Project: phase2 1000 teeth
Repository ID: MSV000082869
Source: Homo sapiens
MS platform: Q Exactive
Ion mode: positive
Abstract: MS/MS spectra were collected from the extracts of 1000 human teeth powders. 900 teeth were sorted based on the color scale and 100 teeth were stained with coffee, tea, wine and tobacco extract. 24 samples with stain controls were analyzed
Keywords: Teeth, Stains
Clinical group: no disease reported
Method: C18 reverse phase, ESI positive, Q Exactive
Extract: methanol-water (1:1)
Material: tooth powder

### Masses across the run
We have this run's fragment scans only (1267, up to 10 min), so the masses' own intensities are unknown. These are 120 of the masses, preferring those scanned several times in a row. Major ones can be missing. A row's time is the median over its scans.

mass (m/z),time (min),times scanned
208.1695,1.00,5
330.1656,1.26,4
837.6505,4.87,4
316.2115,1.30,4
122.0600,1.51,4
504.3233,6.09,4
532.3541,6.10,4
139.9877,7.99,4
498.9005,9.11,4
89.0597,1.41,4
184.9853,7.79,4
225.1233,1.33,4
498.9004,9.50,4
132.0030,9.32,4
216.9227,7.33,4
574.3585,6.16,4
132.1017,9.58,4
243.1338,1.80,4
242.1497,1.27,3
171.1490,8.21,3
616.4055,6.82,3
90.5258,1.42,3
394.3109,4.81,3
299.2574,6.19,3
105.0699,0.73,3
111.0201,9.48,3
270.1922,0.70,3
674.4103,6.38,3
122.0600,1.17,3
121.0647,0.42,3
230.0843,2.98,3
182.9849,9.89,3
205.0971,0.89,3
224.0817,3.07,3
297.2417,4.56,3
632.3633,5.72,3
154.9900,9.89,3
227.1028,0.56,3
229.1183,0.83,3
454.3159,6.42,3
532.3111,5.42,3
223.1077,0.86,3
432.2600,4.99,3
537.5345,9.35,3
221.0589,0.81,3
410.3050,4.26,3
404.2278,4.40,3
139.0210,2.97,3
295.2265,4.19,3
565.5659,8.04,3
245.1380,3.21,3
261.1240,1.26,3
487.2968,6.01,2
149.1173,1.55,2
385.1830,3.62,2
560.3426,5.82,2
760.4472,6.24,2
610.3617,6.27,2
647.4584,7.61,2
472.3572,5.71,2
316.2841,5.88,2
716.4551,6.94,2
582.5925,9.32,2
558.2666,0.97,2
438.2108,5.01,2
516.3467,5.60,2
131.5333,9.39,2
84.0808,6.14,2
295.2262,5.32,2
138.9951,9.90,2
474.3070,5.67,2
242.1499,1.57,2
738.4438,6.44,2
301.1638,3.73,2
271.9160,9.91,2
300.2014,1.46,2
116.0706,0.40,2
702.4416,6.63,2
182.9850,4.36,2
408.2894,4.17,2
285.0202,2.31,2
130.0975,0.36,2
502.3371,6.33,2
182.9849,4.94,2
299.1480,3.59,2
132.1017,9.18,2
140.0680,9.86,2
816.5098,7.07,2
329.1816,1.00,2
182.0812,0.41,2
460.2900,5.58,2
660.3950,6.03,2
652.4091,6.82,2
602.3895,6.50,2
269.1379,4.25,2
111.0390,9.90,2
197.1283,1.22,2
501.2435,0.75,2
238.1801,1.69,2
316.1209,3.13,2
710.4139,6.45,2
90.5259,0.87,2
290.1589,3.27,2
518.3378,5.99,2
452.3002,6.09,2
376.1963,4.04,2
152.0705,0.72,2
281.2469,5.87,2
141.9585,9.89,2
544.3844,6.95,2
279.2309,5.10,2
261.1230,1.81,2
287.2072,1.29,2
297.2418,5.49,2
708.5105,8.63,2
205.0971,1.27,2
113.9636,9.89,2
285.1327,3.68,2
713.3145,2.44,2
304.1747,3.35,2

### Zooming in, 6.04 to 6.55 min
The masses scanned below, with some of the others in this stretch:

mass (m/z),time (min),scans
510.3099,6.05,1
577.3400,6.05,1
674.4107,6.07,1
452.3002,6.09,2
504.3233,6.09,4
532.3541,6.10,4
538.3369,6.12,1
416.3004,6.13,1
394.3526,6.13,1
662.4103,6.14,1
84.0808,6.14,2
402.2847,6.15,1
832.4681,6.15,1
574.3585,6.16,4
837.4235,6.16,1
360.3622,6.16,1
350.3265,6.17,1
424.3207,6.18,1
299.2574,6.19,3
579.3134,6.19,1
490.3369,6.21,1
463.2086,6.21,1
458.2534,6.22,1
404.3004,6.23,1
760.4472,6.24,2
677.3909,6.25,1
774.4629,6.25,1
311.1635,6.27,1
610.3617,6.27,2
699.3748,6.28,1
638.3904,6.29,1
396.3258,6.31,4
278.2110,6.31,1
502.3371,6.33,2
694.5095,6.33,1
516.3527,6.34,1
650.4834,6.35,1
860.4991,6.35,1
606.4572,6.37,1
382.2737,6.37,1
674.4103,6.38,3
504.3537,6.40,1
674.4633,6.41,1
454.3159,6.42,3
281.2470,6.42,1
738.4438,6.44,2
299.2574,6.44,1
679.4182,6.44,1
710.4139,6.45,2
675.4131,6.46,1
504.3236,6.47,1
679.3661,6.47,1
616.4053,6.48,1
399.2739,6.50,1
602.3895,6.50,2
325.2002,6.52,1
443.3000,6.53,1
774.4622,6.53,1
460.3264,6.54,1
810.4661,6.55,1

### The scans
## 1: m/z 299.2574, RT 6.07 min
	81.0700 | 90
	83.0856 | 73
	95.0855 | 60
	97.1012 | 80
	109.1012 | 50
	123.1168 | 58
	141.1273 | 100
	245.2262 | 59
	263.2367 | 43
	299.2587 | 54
Composition C18H35O3+; not identified further. Confidence 1.00.
Peak assignments: 299.2587 precursor; 263.2367 C18H31O+ (loss of 2 H2O); 245.2262 C18H29+ (loss of 3 H2O); 141.1273 C9H17O+ (loss of C9H18O2); 123.1168 C9H15+ (loss of C9H20O3); 109.1012 C8H13+ (loss of C10H22O3); 97.1012 C7H13+; 95.0855 C7H11+; 83.0856 C6H11+; 81.0700 C6H9+

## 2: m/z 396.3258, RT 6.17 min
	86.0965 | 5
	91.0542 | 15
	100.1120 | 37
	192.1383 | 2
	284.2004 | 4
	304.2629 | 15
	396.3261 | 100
C27H42NO+; most likely C27H42NO as [M]+. No structure assigned. Confidence 0.95. Likely class: Benzene and substituted derivatives.
Peak assignments: 396.3261 precursor; 304.2629 C20H34NO+ (loss of C7H8); 284.2004 C19H26NO+ (loss of C8H16); 192.1383 C12H18NO+; 100.1120 C6H14N+; 91.0542 C7H7+; 86.0965 C5H12N+
Structure candidates for C27H42NO [M]+, most likely first: CC[N+](CC)(CCOc1ccc(C(C)(C)CC(C)(C)C)cc1)Cc1ccccc1 0.50; octafonium, CC[N+](CC)(CCOc1ccc(CC(C)(C)CC(C)C)cc1)Cc1ccccc1 0.23; not listed 0.27

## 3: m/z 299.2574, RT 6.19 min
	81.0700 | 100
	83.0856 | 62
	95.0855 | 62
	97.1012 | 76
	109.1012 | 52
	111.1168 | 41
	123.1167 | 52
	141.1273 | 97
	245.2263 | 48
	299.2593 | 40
Composition C18H35O3+; not identified further. Confidence 1.00.
Peak assignments: 299.2593 precursor; 245.2263 C18H29+ (loss of 3 H2O); 141.1273 C9H17O+ (loss of C9H18O2); 123.1167 C9H15+ (loss of C9H20O3); 111.1168 C8H15+ (loss of C10H20O3); 109.1012 C8H13+ (loss of C10H22O3); 97.1012 C7H13+; 95.0855 C7H11+; 83.0856 C6H11+; 81.0700 C6H9+

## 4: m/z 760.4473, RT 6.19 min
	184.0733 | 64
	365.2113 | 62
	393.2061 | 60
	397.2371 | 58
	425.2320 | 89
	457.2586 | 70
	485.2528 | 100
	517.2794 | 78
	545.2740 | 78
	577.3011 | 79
Unknown.

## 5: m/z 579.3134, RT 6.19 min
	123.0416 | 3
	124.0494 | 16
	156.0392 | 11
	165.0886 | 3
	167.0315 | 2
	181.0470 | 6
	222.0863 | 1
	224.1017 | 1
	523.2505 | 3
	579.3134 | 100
Losses from the precursor: C4H8 to 523.2505. Tentative formulas, best first: C29H48NaO10+ 0.48.

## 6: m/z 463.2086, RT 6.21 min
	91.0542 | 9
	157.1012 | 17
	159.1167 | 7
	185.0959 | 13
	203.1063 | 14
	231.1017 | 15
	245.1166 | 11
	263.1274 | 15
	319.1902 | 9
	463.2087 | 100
Tentative composition C26H32NaO6+. Another ion of the same compound would help confirm this. Confidence 0.78.
Peak assignments: 463.2087 precursor; 319.1902 C19H27O4+ (loss of C7H5NaO2); 263.1274 C15H19O4+; 245.1166 C15H17O3+; 231.1017 C14H15O3+; 203.1063 C13H15O2+; 185.0959 C13H13O+; 159.1167 C12H15+; 157.1012 C12H13+; 91.0542 C7H7+

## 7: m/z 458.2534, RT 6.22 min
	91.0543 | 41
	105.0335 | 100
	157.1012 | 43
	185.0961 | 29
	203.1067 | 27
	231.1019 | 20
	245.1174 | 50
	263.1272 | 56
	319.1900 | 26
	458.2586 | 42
Tentative composition C26H36NO6+. Confidence 0.79.
Peak assignments: 458.2586 precursor; 319.1900 C19H27O4+ (loss of C7H9NO2); 263.1272 C15H19O4+ (loss of C11H17NO2); 245.1174 C15H17O3+; 231.1019 C14H15O3+; 203.1067 C13H15O2+; 185.0961 C13H13O+; 157.1012 C12H13+; 105.0335 C7H5O+; 91.0543 C7H7+

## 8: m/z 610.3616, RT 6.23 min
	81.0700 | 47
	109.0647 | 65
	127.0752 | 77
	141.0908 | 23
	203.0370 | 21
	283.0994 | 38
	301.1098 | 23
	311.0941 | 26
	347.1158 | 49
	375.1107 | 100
By mass alone: 141.0908 C8H13O2+, 127.0752 C7H11O2+, 109.0647 C7H9O+, 81.0700 C6H9+.

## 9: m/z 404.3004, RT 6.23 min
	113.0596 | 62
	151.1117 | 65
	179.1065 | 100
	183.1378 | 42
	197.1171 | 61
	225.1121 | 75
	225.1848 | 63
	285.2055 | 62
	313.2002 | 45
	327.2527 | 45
Tentative composition C21H42NO6+. Confidence 0.61.
Peak assignments: 327.2527 C19H35O4+ (loss of C2H7NO2); 285.2055 C16H29O4+ (loss of C5H13NO2); 225.1848 C14H25O2+ (loss of C7H17NO4); 197.1171 C11H17O3+; 183.1378 C11H19O2+; 179.1065 C11H15O2+; 151.1117 C10H15O+; 113.0596 C6H9O2+

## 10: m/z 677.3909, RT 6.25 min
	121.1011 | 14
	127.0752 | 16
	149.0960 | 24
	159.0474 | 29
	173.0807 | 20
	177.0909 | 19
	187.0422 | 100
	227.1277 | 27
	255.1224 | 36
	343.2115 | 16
By mass alone: 149.0960 C10H13O+, 127.0752 C7H11O2+, 121.1011 C9H13+.

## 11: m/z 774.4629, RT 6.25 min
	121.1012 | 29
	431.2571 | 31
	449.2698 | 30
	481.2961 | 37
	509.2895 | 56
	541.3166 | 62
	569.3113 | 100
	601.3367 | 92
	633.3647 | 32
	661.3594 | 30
By mass alone: 121.1012 C9H13+.

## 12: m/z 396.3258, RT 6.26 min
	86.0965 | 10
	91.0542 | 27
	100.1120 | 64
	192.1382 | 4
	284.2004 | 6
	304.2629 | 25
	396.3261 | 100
C27H42NO+; most likely C27H42NO as [M]+. No structure assigned. Confidence 0.95. Likely class: Benzene and substituted derivatives.
Peak assignments: 396.3261 precursor; 304.2629 C20H34NO+ (loss of C7H8); 284.2004 C19H26NO+ (loss of C8H16); 192.1382 C12H18NO+; 100.1120 C6H14N+; 91.0542 C7H7+; 86.0965 C5H12N+
Structure candidates for C27H42NO [M]+, most likely first: CC[N+](CC)(CCOc1ccc(C(C)(C)CC(C)(C)C)cc1)Cc1ccccc1 0.50; octafonium, CC[N+](CC)(CCOc1ccc(CC(C)(C)CC(C)C)cc1)Cc1ccccc1 0.23; not listed 0.27

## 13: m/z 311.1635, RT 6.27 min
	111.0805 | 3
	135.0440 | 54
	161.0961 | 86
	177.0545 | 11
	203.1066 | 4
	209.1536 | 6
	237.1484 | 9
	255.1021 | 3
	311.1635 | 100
[M+H]+ of Avobenzone (C20H22O3); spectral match. COc1ccc(C(=O)CC(=O)c2ccc(C(C)(C)C)cc2)cc1.
Peak assignments: 311.1635 precursor; 255.1021 C16H15O3+ (*c1ccc(C(=O)CC(=O)c2ccc(OC)cc2)cc1); 203.1066 C13H15O2+ (*C(=O)CC(=O)c1ccc(C(C)(C)C)cc1); 177.0545 C10H9O3+ (*C(=O)CC(=O)c1ccc(OC)cc1); 161.0961 C11H13O+ (*C(=O)c1ccc(C(C)(C)C)cc1); 135.0440 C8H7O2+ methylenedioxybenzyl or methoxybenzoyl

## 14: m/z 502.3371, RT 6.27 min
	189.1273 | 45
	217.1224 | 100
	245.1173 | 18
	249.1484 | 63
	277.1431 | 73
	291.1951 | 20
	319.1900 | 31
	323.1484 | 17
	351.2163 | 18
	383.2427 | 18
Unknown.

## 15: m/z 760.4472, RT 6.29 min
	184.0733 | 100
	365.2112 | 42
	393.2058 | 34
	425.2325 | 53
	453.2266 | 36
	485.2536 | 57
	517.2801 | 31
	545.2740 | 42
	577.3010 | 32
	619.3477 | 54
Unknown.

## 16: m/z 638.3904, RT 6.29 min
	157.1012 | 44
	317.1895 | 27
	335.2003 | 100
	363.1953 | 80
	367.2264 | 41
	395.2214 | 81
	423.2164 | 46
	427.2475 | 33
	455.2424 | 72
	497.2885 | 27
By mass alone: 157.1012 C12H13+.

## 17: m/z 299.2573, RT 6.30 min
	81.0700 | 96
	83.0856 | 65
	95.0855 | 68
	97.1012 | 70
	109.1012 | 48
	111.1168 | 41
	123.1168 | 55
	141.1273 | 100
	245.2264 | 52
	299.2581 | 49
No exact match. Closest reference: FA 18:2 ([M+H]+ 281.2475), shifted by +18.0106 (+H2O). Ion formula C18H35O3+. Reads as water added: a hydrated form, or a less dehydrated ion of the same compound. The link is tentative.
Peak assignments: 299.2581 precursor; 245.2264 C18H29+ (loss of 3 H2O); 141.1273 C9H17O+ (loss of C9H18O2); 123.1168 C9H15+ (loss of C9H20O3); 111.1168 C8H15+ (loss of C10H20O3); 109.1012 C8H13+ (loss of C10H22O3); 97.1012 C7H13+; 95.0855 C7H11+; 83.0856 C6H11+; 81.0700 C6H9+

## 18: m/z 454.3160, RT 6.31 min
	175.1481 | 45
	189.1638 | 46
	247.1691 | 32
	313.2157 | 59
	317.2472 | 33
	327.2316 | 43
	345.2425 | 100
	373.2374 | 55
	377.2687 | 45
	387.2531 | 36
C25H44NO6+; most likely C25H40O6 as [M+NH4]+. No structure assigned. Confidence 0.99.
Peak assignments: 387.2531 C24H35O4+; 377.2687 C23H37O4+ (loss of C2H7NO2); 373.2374 C23H33O4+; 345.2425 C22H33O3+; 327.2316 C22H31O2+; 317.2472 C21H33O2+ (loss of C4H11NO4); 247.1691 C16H23O2+; 189.1638 C14H21+; 175.1481 C13H19+

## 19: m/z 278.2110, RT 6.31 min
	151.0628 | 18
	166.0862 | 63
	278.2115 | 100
[M+H]+ of C17H27NO2; best candidate, uncertain: 2-Ethylhexyl 4-(dimethylamino)benzoate, CCCCC(CC)COC(=O)c1ccc(N(C)C)cc1. Confidence 0.60.
Peak assignments: 278.2115 precursor; 166.0862 C9H12NO2+ (loss of C8H16); 151.0628 C8H9NO2+•
Structure candidates for C17H27NO2 [M+H]+, most likely first: 2-Ethylhexyl 4-(dimethylamino)benzoate, CCCCC(CC)COC(=O)c1ccc(N(C)C)cc1 0.60; Terbucarb, CNC(=O)Oc1c(C(C)(C)C)cc(C)cc1C(C)(C)C 0.20; octyl 4-(dimethylamino)benzoate, CCCCCCCCOC(=O)c1ccc(N(C)C)cc1 0.04; not listed 0.16

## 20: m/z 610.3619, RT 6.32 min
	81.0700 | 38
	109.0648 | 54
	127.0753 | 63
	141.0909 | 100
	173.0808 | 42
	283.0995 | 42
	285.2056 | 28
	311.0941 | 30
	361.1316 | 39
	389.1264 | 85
By mass alone: 141.0909 C8H13O2+, 127.0753 C7H11O2+, 109.0648 C7H9O+, 81.0700 C6H9+.

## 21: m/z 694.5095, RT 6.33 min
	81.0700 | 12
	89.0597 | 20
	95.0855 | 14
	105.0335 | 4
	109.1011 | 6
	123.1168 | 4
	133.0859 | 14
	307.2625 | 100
C36H72NO11+; most likely C36H68O11 as [M+NH4]+. No structure assigned. Confidence 0.93.
Peak assignments: 307.2625 C20H35O2+; 133.0859 C6H13O3+; 109.1011 C8H13+; 95.0855 C7H11+; 89.0597 C4H9O2+; 81.0700 C6H9+
Structure candidates for C36H68O11 [M+NH4]+, most likely first: CCCCCC=CCC=CCCCCCCCC(=O)OCCOCCOCCOCCOCCOCCOCCOCCOCCO (in silico) 0.22; not listed 0.78

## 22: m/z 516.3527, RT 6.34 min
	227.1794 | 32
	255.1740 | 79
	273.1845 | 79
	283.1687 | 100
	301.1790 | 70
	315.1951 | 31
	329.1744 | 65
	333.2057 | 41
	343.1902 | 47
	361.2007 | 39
No annotation.

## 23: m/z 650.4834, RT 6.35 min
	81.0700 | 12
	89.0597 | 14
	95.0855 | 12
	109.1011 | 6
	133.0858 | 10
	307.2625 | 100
C34H68NO10+; most likely C34H64O10 as [M+NH4]+. No structure assigned. Confidence 0.94.
Peak assignments: 307.2625 C20H35O2+; 109.1011 C8H13+; 95.0855 C7H11+; 81.0700 C6H9+
Structure candidates for C34H64O10 [M+NH4]+, most likely first: CCCCCC=CCC=CCCCCCCCC(=O)OCCOCCOCCOCCOCCOCCOCCOCCO (in silico) 0.19; not listed 0.81

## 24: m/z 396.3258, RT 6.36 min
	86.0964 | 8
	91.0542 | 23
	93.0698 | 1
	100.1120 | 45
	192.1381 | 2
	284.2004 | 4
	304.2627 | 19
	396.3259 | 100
C27H42NO+; most likely C27H42NO as [M]+. No structure assigned. Confidence 0.95.
Peak assignments: 396.3259 precursor; 304.2627 C20H34NO+ (loss of C7H8); 284.2004 C19H26NO+ (loss of C8H16); 192.1381 C12H18NO+; 100.1120 C6H14N+; 91.0542 C7H7+; 86.0964 C5H12N+
Structure candidates for C27H42NO [M]+, most likely first: CC[N+](CC)(CCOc1ccc(C(C)(C)CC(C)(C)C)cc1)Cc1ccccc1 0.50; octafonium, CC[N+](CC)(CCOc1ccc(CC(C)(C)CC(C)C)cc1)Cc1ccccc1 0.23; not listed 0.27

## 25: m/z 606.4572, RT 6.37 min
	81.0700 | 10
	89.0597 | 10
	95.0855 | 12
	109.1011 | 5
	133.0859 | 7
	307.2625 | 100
C32H64NO9+; most likely C32H60O9 as [M+NH4]+. No structure assigned. Confidence 0.90.
Peak assignments: 307.2625 C20H35O2+; 109.1011 C8H13+; 95.0855 C7H11+; 81.0700 C6H9+
Structure candidates for C32H60O9 [M+NH4]+, most likely first: CCCCCC=CCC=CCCCCCCCC(=O)OCCOCCOCCOCCOCCOCCOCCO (in silico) 0.18; not listed 0.82

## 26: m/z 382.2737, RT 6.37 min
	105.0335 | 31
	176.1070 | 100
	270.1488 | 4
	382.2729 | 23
C25H36NO2+; most likely C25H35NO2 as [M+H]+. No structure assigned. Confidence 0.80.
Peak assignments: 382.2729 precursor; 176.1070 C11H14NO+; 105.0335 C7H5O+

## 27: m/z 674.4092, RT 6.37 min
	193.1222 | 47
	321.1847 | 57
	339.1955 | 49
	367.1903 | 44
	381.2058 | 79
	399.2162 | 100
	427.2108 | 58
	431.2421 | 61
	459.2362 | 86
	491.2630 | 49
Not annotated.

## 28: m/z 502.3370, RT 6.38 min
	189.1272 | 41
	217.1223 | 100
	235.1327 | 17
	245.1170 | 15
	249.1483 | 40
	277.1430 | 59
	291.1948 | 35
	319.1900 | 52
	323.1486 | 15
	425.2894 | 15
Not annotated.

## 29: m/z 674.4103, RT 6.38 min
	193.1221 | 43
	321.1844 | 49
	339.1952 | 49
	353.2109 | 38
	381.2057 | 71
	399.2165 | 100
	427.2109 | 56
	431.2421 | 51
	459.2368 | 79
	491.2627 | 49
No annotation.

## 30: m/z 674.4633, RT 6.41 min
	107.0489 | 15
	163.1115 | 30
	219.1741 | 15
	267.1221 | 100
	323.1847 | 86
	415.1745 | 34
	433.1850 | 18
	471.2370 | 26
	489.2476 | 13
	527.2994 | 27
[M+NH4]+ of C39H60O8, probably CC(C)(C)c1cc(CCC(=O)OCC(CO)(CO)COC(=O)CCc2cc(C(C)(C)C)c(O)c(C(C)(C)C)c2)cc(C(C)(C)C)c1O. Confidence 0.77.
Peak assignments: 489.2476 C27H37O8+ (loss of C12H27N); 433.1850 C23H29O8+; 323.1847 C18H27O5+; 267.1221 C14H19O5+; 219.1741 C15H23O+ (*Cc1cc(C(C)(C)C)c(O)c(C(C)(C)C)c1); 163.1115 C11H15O+; 107.0489 C7H7O+ hydroxybenzyl
Structure candidates for C39H60O8 [M+NH4]+, most likely first: CC(C)(C)c1cc(CCC(=O)OCC(CO)(CO)COC(=O)CCc2cc(C(C)(C)C)c(O)c(C(C)(C)C)c2)cc(C(C)(C)C)c1O 0.77; not listed 0.23

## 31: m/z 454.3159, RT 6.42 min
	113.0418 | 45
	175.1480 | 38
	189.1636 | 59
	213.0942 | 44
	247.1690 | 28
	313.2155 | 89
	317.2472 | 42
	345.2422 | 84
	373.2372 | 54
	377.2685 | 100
C25H44NO6+; most likely C25H40O6 as [M+NH4]+. No structure assigned. Confidence 0.98.
Peak assignments: 377.2685 C23H37O4+ (loss of C2H7NO2); 373.2372 C23H33O4+; 345.2422 C22H33O3+; 317.2472 C21H33O2+ (loss of C4H11NO4); 247.1690 C16H23O2+; 189.1636 C14H21+; 175.1480 C13H19+

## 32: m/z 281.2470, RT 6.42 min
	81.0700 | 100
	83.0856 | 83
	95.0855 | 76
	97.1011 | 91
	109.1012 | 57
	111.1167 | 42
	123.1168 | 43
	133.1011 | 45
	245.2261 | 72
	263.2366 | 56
Composition C18H33O2+; not identified further. Confidence 1.00.
Peak assignments: 263.2366 C18H31O+ (loss of H2O); 245.2261 C18H29+ (loss of 2 H2O); 133.1011 C10H13+; 123.1168 C9H15+ (loss of C9H18O2); 111.1167 C8H15+ (loss of C10H18O2); 109.1012 C8H13+ (loss of C10H20O2); 97.1011 C7H13+ (loss of C11H20O2); 95.0855 C7H11+ (loss of C11H22O2); 83.0856 C6H11+ (loss of C12H22O2); 81.0700 C6H9+

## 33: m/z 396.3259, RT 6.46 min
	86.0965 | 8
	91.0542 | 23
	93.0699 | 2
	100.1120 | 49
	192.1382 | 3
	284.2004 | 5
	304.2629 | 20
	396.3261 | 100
C27H42NO+; most likely C27H42NO as [M]+. No structure assigned. Confidence 0.95.
Peak assignments: 396.3261 precursor; 304.2629 C20H34NO+ (loss of C7H8); 284.2004 C19H26NO+ (loss of C8H16); 192.1382 C12H18NO+; 100.1120 C6H14N+; 91.0542 C7H7+; 86.0965 C5H12N+
Structure candidates for C27H42NO [M]+, most likely first: CC[N+](CC)(CCOc1ccc(C(C)(C)CC(C)(C)C)cc1)Cc1ccccc1 0.50; octafonium, CC[N+](CC)(CCOc1ccc(CC(C)(C)CC(C)C)cc1)Cc1ccccc1 0.23; not listed 0.27

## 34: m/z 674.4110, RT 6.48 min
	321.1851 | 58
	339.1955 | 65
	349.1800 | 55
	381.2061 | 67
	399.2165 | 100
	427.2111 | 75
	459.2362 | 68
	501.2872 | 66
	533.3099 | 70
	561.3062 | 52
Not annotated.

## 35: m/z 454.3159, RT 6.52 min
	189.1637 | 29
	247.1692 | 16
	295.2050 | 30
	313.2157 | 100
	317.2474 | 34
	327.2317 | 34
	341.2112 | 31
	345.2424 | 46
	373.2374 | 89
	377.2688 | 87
C25H44NO6+; most likely C25H40O6 as [M+NH4]+. No structure assigned. Confidence 0.98.
Peak assignments: 377.2688 C23H37O4+ (loss of C2H7NO2); 373.2374 C23H33O4+; 345.2424 C22H33O3+; 341.2112 C22H29O3+; 327.2317 C22H31O2+; 317.2474 C21H33O2+ (loss of C4H11NO4); 247.1692 C16H23O2+; 189.1637 C14H21+

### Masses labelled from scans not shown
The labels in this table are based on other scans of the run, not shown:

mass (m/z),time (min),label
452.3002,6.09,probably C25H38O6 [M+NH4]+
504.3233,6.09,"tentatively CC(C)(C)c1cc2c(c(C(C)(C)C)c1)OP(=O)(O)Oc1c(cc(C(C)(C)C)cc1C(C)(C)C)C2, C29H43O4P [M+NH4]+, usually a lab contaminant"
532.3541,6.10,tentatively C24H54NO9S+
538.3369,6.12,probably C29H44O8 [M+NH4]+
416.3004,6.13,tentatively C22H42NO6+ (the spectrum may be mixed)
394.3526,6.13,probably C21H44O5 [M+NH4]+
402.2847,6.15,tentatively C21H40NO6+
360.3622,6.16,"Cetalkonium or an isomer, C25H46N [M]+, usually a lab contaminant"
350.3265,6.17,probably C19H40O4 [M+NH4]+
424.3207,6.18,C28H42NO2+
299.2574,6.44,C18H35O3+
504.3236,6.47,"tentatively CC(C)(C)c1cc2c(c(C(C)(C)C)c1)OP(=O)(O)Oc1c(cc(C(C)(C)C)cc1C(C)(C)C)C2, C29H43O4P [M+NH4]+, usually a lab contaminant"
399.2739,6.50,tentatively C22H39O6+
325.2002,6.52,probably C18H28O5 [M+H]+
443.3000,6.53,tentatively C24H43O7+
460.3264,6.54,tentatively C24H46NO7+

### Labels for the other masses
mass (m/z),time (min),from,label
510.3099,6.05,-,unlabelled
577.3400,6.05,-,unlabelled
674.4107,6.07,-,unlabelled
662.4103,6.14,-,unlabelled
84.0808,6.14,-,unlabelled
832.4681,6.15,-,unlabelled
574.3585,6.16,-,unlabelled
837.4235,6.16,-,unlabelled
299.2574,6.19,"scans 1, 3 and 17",C18H35O3+
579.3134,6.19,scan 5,unlabelled
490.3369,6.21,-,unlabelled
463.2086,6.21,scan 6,tentatively C26H32NaO6+
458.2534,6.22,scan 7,tentatively C26H36NO6+
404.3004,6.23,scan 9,tentatively C21H42NO6+
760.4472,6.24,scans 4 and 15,unlabelled
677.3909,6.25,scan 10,unlabelled
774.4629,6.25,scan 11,unlabelled
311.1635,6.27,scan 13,"putatively Avobenzone, C20H22O3 [M+H]+"
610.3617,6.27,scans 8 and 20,unlabelled
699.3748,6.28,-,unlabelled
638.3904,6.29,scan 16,unlabelled
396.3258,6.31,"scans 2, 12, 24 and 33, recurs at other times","probably C27H42NO [M]+ (perhaps background, or a peak's tail)"
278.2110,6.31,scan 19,"tentatively 2-Ethylhexyl 4-(dimethylamino)benzoate, C17H27NO2 [M+H]+"
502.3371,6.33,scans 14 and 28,unlabelled
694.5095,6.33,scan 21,probably C36H68O11 [M+NH4]+
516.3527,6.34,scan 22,unlabelled
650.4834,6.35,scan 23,probably C34H64O10 [M+NH4]+
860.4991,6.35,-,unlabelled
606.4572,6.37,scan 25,probably C32H60O9 [M+NH4]+
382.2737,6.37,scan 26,probably C25H35NO2 [M+H]+
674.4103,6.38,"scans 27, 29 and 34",unlabelled
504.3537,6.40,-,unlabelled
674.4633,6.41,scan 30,"likely CC(C)(C)c1cc(CCC(=O)OCC(CO)(CO)COC(=O)CCc2cc(C(C)(C)C)c(O)c(C(C)(C)C)c2)cc(C(C)(C)C)c1O, C39H60O8 [M+NH4]+, usually a lab contaminant"
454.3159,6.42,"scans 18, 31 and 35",probably C25H40O6 [M+NH4]+
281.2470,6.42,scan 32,C18H33O2+
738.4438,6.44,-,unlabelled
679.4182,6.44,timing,"probably [M+Na]+ of the molecule that gives 674.4633 (C39H60O8), usually a lab contaminant"
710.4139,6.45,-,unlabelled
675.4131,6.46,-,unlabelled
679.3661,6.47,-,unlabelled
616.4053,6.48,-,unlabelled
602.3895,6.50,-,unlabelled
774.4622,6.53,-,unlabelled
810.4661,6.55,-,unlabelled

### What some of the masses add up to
- At 6.41 min, 2 masses probably come from one molecule, likely CC(C)(C)c1cc(CCC(=O)OCC(CO)(CO)COC(=O)CCc2cc(C(C)(C)C)c(O)c(C(C)(C)C)c2)cc(C(C)(C)C)c1O (C39H60O8), usually a lab contaminant: 674.4633 [M+NH4]+ and 679.4182 [M+Na]+.